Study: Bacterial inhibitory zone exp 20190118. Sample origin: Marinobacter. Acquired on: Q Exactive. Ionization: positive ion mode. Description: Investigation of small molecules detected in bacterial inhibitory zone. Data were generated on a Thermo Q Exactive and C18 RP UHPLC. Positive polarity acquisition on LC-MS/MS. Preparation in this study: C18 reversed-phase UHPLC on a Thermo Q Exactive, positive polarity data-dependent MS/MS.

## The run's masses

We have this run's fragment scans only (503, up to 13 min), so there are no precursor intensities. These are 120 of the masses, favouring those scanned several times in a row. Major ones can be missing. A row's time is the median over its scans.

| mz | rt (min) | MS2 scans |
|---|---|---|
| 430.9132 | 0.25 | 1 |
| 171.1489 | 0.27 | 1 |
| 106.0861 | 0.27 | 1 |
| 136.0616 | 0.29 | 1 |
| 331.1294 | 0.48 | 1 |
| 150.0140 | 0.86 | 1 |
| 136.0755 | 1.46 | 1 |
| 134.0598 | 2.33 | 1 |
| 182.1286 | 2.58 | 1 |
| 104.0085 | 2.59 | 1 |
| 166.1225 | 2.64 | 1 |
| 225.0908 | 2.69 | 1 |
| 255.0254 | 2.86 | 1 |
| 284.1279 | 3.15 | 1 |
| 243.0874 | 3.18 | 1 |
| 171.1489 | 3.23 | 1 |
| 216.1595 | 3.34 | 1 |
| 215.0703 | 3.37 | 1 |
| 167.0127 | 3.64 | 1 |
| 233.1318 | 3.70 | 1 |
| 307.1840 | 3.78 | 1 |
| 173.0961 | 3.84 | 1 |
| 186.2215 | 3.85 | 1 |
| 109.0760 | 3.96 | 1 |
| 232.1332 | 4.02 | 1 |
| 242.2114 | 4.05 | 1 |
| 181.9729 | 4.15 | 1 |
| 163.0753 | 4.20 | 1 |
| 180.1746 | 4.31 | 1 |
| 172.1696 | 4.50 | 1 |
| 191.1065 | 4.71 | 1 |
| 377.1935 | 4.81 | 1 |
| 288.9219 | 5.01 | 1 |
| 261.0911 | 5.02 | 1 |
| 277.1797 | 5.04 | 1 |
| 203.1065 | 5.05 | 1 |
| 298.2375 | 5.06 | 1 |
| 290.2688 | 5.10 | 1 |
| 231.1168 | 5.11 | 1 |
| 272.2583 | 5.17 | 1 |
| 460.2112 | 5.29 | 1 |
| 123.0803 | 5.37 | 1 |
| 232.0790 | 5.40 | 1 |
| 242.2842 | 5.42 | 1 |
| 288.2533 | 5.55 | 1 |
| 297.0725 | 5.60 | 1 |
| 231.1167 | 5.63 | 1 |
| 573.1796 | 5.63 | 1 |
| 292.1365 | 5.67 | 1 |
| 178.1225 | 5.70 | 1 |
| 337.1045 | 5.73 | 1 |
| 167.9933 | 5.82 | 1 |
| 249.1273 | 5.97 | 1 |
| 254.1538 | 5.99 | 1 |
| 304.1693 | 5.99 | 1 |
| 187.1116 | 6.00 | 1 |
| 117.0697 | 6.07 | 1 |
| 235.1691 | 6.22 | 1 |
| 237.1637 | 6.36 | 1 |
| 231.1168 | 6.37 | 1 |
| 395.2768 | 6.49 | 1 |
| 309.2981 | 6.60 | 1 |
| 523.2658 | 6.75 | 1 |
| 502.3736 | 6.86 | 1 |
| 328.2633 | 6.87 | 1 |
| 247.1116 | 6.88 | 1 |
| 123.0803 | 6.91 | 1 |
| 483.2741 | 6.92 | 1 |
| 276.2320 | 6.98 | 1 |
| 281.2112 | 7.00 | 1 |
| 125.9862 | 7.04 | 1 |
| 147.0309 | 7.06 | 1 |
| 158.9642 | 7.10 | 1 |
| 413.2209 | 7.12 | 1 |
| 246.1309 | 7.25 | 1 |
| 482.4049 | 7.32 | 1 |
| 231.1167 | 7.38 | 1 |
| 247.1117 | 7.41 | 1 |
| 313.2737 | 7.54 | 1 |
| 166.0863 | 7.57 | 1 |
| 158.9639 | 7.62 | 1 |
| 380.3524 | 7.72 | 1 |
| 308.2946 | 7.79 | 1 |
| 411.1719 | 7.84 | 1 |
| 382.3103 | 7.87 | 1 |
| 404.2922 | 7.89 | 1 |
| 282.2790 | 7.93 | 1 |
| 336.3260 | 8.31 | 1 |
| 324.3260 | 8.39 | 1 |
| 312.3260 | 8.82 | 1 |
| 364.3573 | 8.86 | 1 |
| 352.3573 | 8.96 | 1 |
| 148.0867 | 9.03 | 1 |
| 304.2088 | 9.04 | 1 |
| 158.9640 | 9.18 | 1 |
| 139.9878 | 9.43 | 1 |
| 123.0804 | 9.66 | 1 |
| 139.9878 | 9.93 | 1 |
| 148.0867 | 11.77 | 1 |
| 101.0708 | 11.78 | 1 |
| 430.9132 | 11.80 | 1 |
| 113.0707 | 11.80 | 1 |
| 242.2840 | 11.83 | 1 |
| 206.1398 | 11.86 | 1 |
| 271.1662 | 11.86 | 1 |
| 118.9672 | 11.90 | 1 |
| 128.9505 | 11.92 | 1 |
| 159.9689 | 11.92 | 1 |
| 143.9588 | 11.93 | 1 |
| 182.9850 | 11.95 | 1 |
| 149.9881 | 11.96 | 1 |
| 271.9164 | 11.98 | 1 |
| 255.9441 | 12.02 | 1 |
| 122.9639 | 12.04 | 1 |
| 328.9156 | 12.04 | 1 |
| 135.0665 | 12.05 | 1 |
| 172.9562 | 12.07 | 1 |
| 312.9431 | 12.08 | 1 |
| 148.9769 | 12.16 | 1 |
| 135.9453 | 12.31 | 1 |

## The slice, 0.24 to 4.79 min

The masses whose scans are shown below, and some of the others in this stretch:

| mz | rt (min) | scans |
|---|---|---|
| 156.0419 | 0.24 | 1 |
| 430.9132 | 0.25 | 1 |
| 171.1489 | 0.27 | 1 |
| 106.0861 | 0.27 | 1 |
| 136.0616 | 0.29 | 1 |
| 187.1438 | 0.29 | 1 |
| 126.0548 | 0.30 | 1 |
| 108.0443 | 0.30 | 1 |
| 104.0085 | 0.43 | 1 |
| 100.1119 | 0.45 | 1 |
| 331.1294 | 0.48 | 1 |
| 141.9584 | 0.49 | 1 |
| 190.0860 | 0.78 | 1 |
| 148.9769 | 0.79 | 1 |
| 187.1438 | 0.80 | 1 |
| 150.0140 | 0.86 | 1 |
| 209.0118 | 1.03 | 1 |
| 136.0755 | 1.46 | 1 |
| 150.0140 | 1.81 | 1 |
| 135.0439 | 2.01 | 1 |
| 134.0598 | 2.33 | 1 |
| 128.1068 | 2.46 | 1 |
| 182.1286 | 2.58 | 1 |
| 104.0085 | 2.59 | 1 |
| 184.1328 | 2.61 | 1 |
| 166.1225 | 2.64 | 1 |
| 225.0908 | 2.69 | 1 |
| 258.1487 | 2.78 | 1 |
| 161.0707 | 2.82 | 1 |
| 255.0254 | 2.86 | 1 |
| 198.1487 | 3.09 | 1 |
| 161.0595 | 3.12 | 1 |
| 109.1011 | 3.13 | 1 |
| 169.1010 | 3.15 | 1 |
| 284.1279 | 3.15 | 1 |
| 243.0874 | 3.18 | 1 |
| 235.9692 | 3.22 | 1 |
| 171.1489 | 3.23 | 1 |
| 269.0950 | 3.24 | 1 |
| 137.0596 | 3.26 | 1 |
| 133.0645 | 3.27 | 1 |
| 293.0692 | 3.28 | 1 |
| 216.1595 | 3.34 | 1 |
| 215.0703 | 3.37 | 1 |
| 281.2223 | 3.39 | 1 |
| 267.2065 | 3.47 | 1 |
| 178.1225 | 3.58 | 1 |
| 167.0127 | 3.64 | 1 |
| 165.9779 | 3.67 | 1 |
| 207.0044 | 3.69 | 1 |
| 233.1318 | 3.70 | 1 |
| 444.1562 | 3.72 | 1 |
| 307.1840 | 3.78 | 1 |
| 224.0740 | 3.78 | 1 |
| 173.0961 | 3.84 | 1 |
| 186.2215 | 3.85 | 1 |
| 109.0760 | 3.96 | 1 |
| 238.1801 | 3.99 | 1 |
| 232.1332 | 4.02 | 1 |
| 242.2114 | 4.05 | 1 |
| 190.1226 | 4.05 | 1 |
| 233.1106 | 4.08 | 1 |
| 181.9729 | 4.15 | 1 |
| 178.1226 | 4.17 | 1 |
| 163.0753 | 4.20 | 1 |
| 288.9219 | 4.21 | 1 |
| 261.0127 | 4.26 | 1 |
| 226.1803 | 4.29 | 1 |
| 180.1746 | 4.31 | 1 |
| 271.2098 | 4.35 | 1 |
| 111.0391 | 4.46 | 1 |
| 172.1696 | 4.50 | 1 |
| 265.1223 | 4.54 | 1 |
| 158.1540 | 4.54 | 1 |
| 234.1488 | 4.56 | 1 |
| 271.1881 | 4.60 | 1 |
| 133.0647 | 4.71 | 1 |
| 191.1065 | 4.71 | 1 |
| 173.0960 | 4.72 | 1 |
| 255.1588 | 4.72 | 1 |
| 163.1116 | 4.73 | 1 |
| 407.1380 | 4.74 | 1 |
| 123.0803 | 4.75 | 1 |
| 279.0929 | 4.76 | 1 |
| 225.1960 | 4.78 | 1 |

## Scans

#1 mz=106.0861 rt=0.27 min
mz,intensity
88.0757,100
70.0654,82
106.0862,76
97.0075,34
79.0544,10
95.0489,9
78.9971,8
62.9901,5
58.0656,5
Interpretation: [M+H]+ of C4H11NO2; best candidate, uncertain: Diethanolamine, OCCNCCO. This spectrum alone may not be enough to confirm it.
Fragment ions:
  58.0656 C3H8N+ loss of CH4O2
  70.0654 C4H8N+ loss of 2 H2O
  88.0757 C4H10NO+ loss of H2O
  106.0862 precursor
Structure candidates for C4H11NO2 [M+H]+, most likely first:
  Diethanolamine, OCCNCCO, p=0.61
  something else, p=0.39

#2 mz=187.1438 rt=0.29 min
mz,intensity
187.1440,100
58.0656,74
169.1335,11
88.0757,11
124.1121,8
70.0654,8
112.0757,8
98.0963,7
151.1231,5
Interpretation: The ion is C9H19N2O2+.
Fragment ions:
  58.0656 C3H8N+
  70.0654 C4H8N+
  88.0757 C4H10NO+ loss of C5H9NO
  98.0963 C6H12N+ loss of C3H7NO2
  112.0757 C6H10NO+ loss of C3H9NO
  124.1121 C8H14N+ loss of CH5NO2
  151.1231 C9H15N2+ loss of 2 H2O
  169.1335 C9H17N2O+ loss of H2O
  187.1440 precursor

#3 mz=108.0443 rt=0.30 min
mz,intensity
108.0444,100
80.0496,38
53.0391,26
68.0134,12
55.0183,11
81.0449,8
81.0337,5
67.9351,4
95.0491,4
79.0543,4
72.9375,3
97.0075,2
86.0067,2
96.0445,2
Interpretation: The ion is C6H6NO+.
Fragment ions:
  53.0391 C4H5+ loss of C2HNO
  55.0183 C3H3O+ loss of C3H3N
  68.0134 C3H2NO+ loss of C3H4
  80.0496 C5H6N+ loss of CO
  81.0337 C5H5O+ loss of HCN
  108.0444 precursor
Structure candidates, most likely first:
  2,3-dihydropyridine-5-carboxylic acid, O=C(O)C1=CCCN=C1 as [M+H-H2O]+, p=0.05
  Pyridine-3-carbaldehyde, O=Cc1cccnc1 as [M+H]+, p=0.05
  something else, p=0.90

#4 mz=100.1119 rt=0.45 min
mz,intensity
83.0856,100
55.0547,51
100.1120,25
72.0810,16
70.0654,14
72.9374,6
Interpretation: Likely formula C6H13N ([M+H]+, ion C6H14N+).
Fragment ions:
  55.0547 C4H7+ loss of C2H7N
  70.0654 C4H8N+ loss of C2H6
  72.0810 C4H10N+ loss of C2H4
  83.0856 C6H11+ loss of NH3
  100.1120 precursor
Structure candidates for C6H13N [M+H]+, most likely first:
  Cyclohexylamine, NC1CCCCC1, p=0.12
  2,2,3,3-tetramethylaziridine, CC1(C)NC1(C)C, p=0.04
  something else, p=0.84

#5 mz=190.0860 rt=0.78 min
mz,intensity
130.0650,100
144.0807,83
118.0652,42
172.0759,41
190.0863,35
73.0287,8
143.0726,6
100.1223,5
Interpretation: Likely formula C11H11NO2 ([M+H]+, ion C11H12NO2+).
Fragment ions:
  73.0287 C3H5O2+
  118.0652 C8H8N+ loss of C3H4O2
  130.0650 C9H8N+ loss of C2H4O2
  144.0807 C10H10N+ loss of CH2O2
  172.0759 C11H10NO+ loss of H2O
  190.0863 precursor
Structure candidates for C11H11NO2 [M+H]+, most likely first:
  2-hydroxy-3-(1H-indol-3-yl)propanal, O=CC(O)Cc1c[nH]c2ccccc12, p=0.25
  2-hydroxy-3-(1H-indol-2-yl)propanal, O=CC(O)Cc1cc2ccccc2[nH]1, p=0.05
  something else, p=0.70

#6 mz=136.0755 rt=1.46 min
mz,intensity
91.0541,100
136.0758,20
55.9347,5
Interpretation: The ion is C8H10NO+. Likely class: Benzene and substituted derivatives.
Fragment ions:
  91.0541 C7H7+ loss of CH3NO
  136.0758 precursor

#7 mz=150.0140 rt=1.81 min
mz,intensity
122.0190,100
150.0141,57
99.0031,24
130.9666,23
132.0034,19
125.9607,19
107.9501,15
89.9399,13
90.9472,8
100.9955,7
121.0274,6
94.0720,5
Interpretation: Neutral losses: H2O to 132.0034, CO to 122.0190. No formula scored well. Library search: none.

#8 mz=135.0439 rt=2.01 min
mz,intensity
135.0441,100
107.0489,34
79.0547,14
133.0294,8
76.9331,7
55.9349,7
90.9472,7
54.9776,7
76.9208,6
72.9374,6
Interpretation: The ion is C8H7O2+. May be an in-source fragment.

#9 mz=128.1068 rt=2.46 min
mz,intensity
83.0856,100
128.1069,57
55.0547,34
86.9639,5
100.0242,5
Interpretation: The ion is C7H14NO+.
Fragment ions:
  55.0547 C4H7+ loss of C3H7NO
  83.0856 C6H11+ loss of CH3NO
  128.1069 precursor

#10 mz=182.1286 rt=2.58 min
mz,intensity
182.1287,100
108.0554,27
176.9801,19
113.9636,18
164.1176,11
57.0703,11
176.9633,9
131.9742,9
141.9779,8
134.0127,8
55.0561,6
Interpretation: Neutral losses: H2O to 164.1176. Fragments with one fitting formula: 164.1176 C9H14N3+, 108.0554 C5H6N3+, 57.0703 C4H9+. No formula scored well. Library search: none.

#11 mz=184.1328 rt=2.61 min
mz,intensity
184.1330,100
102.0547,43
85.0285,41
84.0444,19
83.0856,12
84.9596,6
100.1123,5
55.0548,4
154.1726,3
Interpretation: Likely formula C10H17NO2 ([M+H]+, ion C10H18NO2+).
Fragment ions:
  55.0548 C4H7+
  83.0856 C6H11+
  84.0444 C4H6NO+
  85.0285 C4H5O2+ loss of C6H13N
  100.1123 C6H14N+ loss of C4H4O2
  102.0547 C4H8NO2+ loss of C6H10
  184.1330 precursor
Structure candidates for C10H17NO2 [M+H]+, most likely first:
  N-cyclohexyl-3-oxobutanamide, CC(=O)CC(=O)NC1CCCCC1, p=0.08
  4-(cyclohexylamino)but-2-enoic acid, O=C(O)C=CCNC1CCCCC1, p=0.06
  something else, p=0.86

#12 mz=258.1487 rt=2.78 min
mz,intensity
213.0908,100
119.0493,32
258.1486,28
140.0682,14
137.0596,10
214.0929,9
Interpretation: The ion is C16H20NO2+. Likely class: Benzene and substituted derivatives.
Fragment ions:
  119.0493 C8H7O+
  137.0596 C8H9O2+
  213.0908 C14H13O2+ loss of C2H7N
  258.1486 precursor

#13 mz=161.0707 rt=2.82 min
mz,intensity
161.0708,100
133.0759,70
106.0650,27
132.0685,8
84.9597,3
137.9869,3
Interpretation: Likely formula C9H8N2O ([M+H]+, ion C9H9N2O+).
Fragment ions:
  106.0650 C7H8N+ loss of C2HNO
  132.0685 C8H8N2+•
  133.0759 C8H9N2+ loss of CO
  161.0708 precursor
Structure candidates for C9H8N2O [M+H]+, most likely first:
  N-(1H-indol-3-yl)formamide, O=CNc1c[nH]c2ccccc12, p=0.20
  4-(1,3-oxazol-5-yl)aniline, Nc1ccc(-c2cnco2)cc1, p=0.04
  something else, p=0.76

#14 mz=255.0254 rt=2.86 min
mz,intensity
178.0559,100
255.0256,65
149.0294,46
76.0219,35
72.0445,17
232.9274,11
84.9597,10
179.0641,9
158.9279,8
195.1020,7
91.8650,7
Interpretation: Ion formula probably C10H11N2O2S2+.
Fragment ions:
  72.0445 C3H6NO+
  76.0219 C2H6NS+
  149.0294 C8H7NS+•
  178.0559 C9H10N2S+•
  179.0641 C9H11N2S+ loss of CO2S
  255.0256 precursor

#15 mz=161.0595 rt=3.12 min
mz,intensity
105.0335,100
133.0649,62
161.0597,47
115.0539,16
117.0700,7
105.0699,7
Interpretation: The ion is C10H9O2+.
Fragment ions:
  105.0335 C7H5O+ loss of C3H4O
  105.0699 C8H9+ loss of C2O2
  115.0539 C9H7+ loss of CH2O2
  117.0700 C9H9+ loss of CO2
  133.0649 C9H9O+ loss of CO
  161.0597 precursor

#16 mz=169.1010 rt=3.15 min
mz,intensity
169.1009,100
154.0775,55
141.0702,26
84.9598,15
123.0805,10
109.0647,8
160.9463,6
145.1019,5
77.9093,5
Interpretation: The ion is C13H13+.
Fragment ions:
  141.0702 C11H9+ loss of C2H4
  154.0775 C12H10+•
  169.1009 precursor

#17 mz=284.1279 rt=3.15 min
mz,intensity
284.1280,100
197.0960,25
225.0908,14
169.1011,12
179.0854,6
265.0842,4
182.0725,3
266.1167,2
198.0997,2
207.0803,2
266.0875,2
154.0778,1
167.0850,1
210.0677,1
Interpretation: The ion is C17H18NO3+.
Fragment ions:
  167.0850 C13H11+
  169.1011 C13H13+
  179.0854 C14H11+
  182.0725 C13H10O+•
  197.0960 C14H13O+ loss of C3H5NO2
  207.0803 C15H11O+ loss of C2H7NO2
  225.0908 C15H13O2+ loss of C2H5NO
  266.1167 C17H16NO2+ loss of H2O
  284.1280 precursor

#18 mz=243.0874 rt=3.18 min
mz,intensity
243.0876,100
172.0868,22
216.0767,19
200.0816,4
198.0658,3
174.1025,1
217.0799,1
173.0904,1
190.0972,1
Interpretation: Putatively lumichrome (C12H10N4O2, [M+H]+): Cc1cc2nc3nc(O)nc(O)c3nc2cc1C.
Fragment ions:
  172.0868 C10H10N3+ loss of C2HNO2
  198.0658 C11H8N3O+ loss of CH3NO
  200.0816 C11H10N3O+ loss of HNCO
  216.0767 C11H10N3O2+ loss of HCN
  243.0876 precursor

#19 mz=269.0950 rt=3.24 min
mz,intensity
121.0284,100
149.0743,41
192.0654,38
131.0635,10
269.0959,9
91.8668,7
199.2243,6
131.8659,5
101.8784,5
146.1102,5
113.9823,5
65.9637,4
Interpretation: Likely formula C12H16N2O3S ([M+H]+, ion C12H17N2O3S+).
Fragment ions:
  121.0284 C7H5O2+
  131.0635 C5H11N2S+
  149.0743 C5H13N2OS+
  192.0654 C10H10NO3+ loss of C2H7NS
  269.0959 precursor
Structure candidates for C12H16N2O3S [M+H]+, most likely first:
  O=C(CCNC(=O)c1ccc(O)cc1)NCCS (in silico), p=0.21
  something else, p=0.79

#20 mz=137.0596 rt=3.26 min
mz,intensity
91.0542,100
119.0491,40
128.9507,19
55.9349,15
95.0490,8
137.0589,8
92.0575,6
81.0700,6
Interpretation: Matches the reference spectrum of Phenylacetic acid. Formula C8H8O2, ion [M+H]+, structure O=C(O)Cc1ccccc1.
Fragment ions:
  81.0700 C6H9+ loss of C2O2
  91.0542 C7H7+ benzyl/tropylium
  95.0490 C6H7O+ loss of C2H2O
  119.0491 C8H7O+ loss of H2O
  137.0589 precursor

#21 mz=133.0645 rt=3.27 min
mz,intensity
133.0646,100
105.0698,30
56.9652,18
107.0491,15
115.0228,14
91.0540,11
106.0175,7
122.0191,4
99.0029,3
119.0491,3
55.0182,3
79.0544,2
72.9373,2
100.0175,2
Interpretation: Likely formula C9H8O ([M+H]+, ion C9H9O+).
Fragment ions:
  55.0182 C3H3O+ loss of C6H6
  79.0544 C6H7+ loss of C3H2O
  91.0540 C7H7+ loss of C2H2O
  105.0698 C8H9+ loss of CO
  107.0491 C7H7O+ loss of C2H2
  119.0491 C8H7O+ loss of CH2
  133.0646 precursor
Structure candidates for C9H8O [M+H]+, most likely first:
  indan-2-one, O=C1Cc2ccccc2C1, p=0.13
  1a,6b-dihydro-1H-cyclopropa[b][1]benzofuran, c1ccc2c(c1)OC1CC21, p=0.06
  cinnamaldehyde, O=CC=Cc1ccccc1, p=0.05
  something else, p=0.76

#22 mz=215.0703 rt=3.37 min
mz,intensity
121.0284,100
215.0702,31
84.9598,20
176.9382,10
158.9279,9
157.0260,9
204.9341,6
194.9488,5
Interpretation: Likely formula C13H10O3 ([M+H]+, ion C13H11O3+).
Fragment ions:
  121.0284 C7H5O2+ loss of C6H6O
  215.0702 precursor
Structure candidates for C13H10O3 [M+H]+, most likely first:
  Phenyl salicylate, O=C(Oc1ccccc1)c1ccccc1O, p=0.22
  4,4'-Dihydroxybenzophenone, O=C(c1ccc(O)cc1)c1ccc(O)cc1, p=0.19
  2,4'-Dihydroxybenzophenone, O=C(c1ccc(O)cc1)c1ccccc1O, p=0.12
  2,2'-Dihydroxybenzophenone, O=C(c1ccccc1O)c1ccccc1O, p=0.08
  something else, p=0.39

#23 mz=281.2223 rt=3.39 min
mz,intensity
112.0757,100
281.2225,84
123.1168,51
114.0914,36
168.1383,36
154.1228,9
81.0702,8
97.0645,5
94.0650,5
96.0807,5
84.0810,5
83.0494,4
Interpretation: The ion is C16H29N2O2+.
Fragment ions:
  81.0702 C6H9+
  83.0494 C5H7O+
  84.0810 C5H10N+
  94.0650 C6H8N+
  96.0807 C6H10N+
  97.0645 C6H9O+
  112.0757 C6H10NO+
  114.0914 C6H12NO+
  123.1168 C9H15+
  154.1228 C9H16NO+
  168.1383 C10H18NO+
  281.2225 precursor

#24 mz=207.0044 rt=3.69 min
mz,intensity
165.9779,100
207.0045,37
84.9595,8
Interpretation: The ion is C9H7N2S2+.
Fragment ions:
  165.9779 C7H4NS2+ loss of C2H3N
  207.0045 precursor

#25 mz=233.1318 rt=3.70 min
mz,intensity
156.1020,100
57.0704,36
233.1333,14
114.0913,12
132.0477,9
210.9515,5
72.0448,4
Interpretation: Likely formula C10H20N2O2S ([M+H]+, ion C10H21N2O2S+).
Fragment ions:
  57.0704 C4H9+
  72.0448 C3H6NO+
  114.0913 C6H12NO+
  132.0477 C5H10NOS+
  156.1020 C8H14NO2+ loss of C2H7NS
  233.1333 precursor
Structure candidates for C10H20N2O2S [M+H]+, most likely first:
  CCC(C)C(=O)NCCC(=O)NCCS (in silico), p=0.15
  something else, p=0.85

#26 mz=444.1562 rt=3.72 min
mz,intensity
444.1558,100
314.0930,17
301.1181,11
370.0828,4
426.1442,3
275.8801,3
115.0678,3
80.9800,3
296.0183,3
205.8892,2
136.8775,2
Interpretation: Neutral losses: H2O to 426.1442. No formula scored well. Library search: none.

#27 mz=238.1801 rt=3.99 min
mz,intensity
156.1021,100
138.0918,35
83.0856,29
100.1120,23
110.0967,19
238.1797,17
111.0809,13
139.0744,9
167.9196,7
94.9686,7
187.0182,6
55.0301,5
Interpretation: The ion is C14H24NO2+.
Fragment ions:
  83.0856 C6H11+
  100.1120 C6H14N+
  110.0967 C7H12N+
  111.0809 C7H11O+
  138.0918 C8H12NO+
  139.0744 C8H11O2+ loss of C6H13N
  156.1021 C8H14NO2+ loss of C6H10
  238.1797 precursor

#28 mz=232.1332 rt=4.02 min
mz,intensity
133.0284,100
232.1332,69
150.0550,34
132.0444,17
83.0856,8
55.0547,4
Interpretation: Likely formula C14H17NO2 ([M+H]+, ion C14H18NO2+).
Fragment ions:
  55.0547 C4H7+
  83.0856 C6H11+
  132.0444 C8H6NO+
  133.0284 C8H5O2+ loss of C6H13N
  150.0550 C8H8NO2+ loss of C6H10
  232.1332 precursor
Structure candidates for C14H17NO2 [M+H]+, most likely first:
  3-(cyclohexylamino)-3H-2-benzofuran-1-one, O=C1OC(NC2CCCCC2)c2ccccc21, p=0.31
  2-cyclohexyl-3-hydroxy-3H-isoindol-1-one, O=C1c2ccccc2C(O)N1C1CCCCC1, p=0.03
  something else, p=0.66

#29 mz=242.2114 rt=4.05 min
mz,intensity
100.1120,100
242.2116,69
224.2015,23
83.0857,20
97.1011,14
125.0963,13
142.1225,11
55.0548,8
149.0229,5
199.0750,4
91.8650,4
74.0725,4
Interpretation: Likely formula C14H27NO2 ([M+H]+, ion C14H28NO2+).
Fragment ions:
  55.0548 C4H7+
  83.0857 C6H11+
  97.1011 C7H13+
  100.1120 C6H14N+
  125.0963 C8H13O+
  142.1225 C8H16NO+
  224.2015 C14H26NO+ loss of H2O
  242.2116 precursor
Structure candidates for C14H27NO2 [M+H]+, most likely first:
  O=C(CCCCCCCO)NC1CCCCC1 (in silico), p=0.15
  something else, p=0.85

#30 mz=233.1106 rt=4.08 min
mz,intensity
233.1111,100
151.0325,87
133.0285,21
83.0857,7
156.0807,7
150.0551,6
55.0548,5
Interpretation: Ion formula probably C13H17N2S+. This spectrum alone may not be enough to confirm it.
Fragment ions:
  55.0548 C4H7+
  83.0857 C6H11+
  151.0325 C7H7N2S+ loss of C6H10
  156.0807 C11H10N+ loss of C2H7NS
  233.1111 precursor
Structure candidates for C13H16N2S [M+H]+, most likely first:
  N-Cyclohexyl-1,3-benzothiazol-2-amine, c1ccc2sc(NC3CCCCC3)nc2c1, p=0.24
  something else, p=0.76

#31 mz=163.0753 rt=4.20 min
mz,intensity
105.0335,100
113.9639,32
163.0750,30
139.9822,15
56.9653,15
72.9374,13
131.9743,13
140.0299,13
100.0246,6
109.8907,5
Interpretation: The ion is C10H11O2+.
Fragment ions:
  105.0335 C7H5O+ loss of C3H6O
  163.0750 precursor

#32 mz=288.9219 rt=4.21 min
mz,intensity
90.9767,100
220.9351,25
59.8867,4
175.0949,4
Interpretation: Likely inorganic or metal-containing ion.

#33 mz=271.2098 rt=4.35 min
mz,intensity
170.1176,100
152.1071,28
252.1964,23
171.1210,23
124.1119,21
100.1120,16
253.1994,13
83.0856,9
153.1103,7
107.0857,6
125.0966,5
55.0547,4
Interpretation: Likely formula C15H27NO3 ([M+H]+, ion C15H28NO3+). The selected precursor is its M+1 isotope peak.

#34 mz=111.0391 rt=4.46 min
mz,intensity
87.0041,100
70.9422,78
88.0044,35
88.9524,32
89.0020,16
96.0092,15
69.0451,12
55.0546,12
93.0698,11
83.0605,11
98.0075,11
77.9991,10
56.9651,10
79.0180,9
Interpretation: No formula scored well. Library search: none.

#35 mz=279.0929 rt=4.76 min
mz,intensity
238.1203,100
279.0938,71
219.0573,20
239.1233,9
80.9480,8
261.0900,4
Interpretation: Ion formula probably C18H16OP+. This spectrum alone may not be enough to confirm it. Much of the strong signal is not assigned to this ion.

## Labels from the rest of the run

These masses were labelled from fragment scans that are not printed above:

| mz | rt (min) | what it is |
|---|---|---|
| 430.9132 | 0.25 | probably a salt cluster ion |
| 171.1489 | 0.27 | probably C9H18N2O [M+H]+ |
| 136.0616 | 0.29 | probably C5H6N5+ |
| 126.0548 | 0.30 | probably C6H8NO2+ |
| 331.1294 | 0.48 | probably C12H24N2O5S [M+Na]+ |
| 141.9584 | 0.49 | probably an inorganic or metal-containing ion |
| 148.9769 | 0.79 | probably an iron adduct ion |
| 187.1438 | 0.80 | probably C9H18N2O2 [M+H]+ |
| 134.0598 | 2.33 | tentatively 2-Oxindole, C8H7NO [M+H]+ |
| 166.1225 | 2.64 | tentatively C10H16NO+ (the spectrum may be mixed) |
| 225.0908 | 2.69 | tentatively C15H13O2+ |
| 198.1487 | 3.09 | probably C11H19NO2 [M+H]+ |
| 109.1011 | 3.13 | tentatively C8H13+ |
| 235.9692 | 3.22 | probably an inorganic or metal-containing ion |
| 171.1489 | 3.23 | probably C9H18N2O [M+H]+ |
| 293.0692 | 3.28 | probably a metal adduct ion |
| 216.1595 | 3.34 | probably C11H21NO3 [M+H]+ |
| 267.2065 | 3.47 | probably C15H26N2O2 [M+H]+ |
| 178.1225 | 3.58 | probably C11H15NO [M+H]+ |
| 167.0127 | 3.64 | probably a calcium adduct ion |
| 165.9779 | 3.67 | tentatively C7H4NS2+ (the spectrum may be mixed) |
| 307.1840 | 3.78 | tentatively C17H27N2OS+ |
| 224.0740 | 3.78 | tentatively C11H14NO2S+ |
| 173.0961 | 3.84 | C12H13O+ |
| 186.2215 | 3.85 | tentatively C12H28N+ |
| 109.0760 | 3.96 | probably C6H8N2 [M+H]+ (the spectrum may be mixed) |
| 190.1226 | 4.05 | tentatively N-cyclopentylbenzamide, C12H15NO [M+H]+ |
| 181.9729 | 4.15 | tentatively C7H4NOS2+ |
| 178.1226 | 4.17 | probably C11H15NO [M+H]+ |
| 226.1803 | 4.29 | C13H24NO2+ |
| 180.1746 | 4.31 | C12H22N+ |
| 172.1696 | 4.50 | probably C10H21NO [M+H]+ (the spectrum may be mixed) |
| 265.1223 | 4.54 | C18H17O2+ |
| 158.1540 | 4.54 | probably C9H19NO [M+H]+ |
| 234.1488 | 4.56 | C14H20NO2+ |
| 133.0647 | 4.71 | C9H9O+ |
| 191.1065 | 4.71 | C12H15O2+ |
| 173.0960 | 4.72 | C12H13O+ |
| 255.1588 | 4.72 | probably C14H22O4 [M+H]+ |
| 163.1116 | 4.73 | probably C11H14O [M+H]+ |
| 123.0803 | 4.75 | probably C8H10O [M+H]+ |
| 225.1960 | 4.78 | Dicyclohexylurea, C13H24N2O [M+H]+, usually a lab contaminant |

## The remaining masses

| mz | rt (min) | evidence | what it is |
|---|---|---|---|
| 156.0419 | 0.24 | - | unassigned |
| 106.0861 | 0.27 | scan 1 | tentatively Diethanolamine, C4H11NO2 [M+H]+, usually a lab contaminant |
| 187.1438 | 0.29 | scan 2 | C9H19N2O2+ |
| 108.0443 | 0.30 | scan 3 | C6H6NO+ |
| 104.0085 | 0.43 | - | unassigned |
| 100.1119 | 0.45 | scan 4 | probably C6H13N [M+H]+ |
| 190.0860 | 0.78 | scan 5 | probably C11H11NO2 [M+H]+ |
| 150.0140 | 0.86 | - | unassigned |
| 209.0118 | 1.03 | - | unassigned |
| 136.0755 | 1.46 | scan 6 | C8H10NO+ |
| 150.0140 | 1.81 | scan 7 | unassigned |
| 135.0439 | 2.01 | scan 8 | probably C8H7O2+ |
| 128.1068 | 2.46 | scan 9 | C7H14NO+ |
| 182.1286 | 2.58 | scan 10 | unassigned |
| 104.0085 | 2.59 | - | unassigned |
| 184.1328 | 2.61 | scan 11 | probably C10H17NO2 [M+H]+ |
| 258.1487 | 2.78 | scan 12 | C16H20NO2+ |
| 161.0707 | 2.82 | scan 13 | probably C9H8N2O [M+H]+ |
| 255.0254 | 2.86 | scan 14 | tentatively C10H11N2O2S2+ |
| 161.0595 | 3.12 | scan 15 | C10H9O2+ |
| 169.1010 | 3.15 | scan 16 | C13H13+ |
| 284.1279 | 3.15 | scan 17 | C17H18NO3+ |
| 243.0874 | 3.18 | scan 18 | putatively lumichrome, C12H10N4O2 [M+H]+ |
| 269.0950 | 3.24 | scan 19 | probably C12H16N2O3S [M+H]+ |
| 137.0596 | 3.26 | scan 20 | putatively Phenylacetic acid, C8H8O2 [M+H]+ |
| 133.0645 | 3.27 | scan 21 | probably C9H8O [M+H]+ |
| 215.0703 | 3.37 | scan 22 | probably C13H10O3 [M+H]+ |
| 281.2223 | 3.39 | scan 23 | C16H29N2O2+ |
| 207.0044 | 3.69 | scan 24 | C9H7N2S2+ |
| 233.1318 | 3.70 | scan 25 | probably C10H20N2O2S [M+H]+ |
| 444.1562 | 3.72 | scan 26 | unassigned |
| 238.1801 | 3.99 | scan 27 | C14H24NO2+ |
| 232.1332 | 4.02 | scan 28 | probably C14H17NO2 [M+H]+ |
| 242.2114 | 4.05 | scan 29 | probably C14H27NO2 [M+H]+ |
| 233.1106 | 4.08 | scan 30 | tentatively C13H17N2S+ |
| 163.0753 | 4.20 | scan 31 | C10H11O2+ |
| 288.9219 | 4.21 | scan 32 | probably an inorganic or metal-containing ion |
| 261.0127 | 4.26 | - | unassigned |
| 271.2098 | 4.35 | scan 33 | perhaps an isotope peak of C15H28NO3+ |
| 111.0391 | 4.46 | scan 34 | unassigned |
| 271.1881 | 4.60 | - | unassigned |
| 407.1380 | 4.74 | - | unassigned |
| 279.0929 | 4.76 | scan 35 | tentatively C18H16OP+ (the spectrum may be mixed) |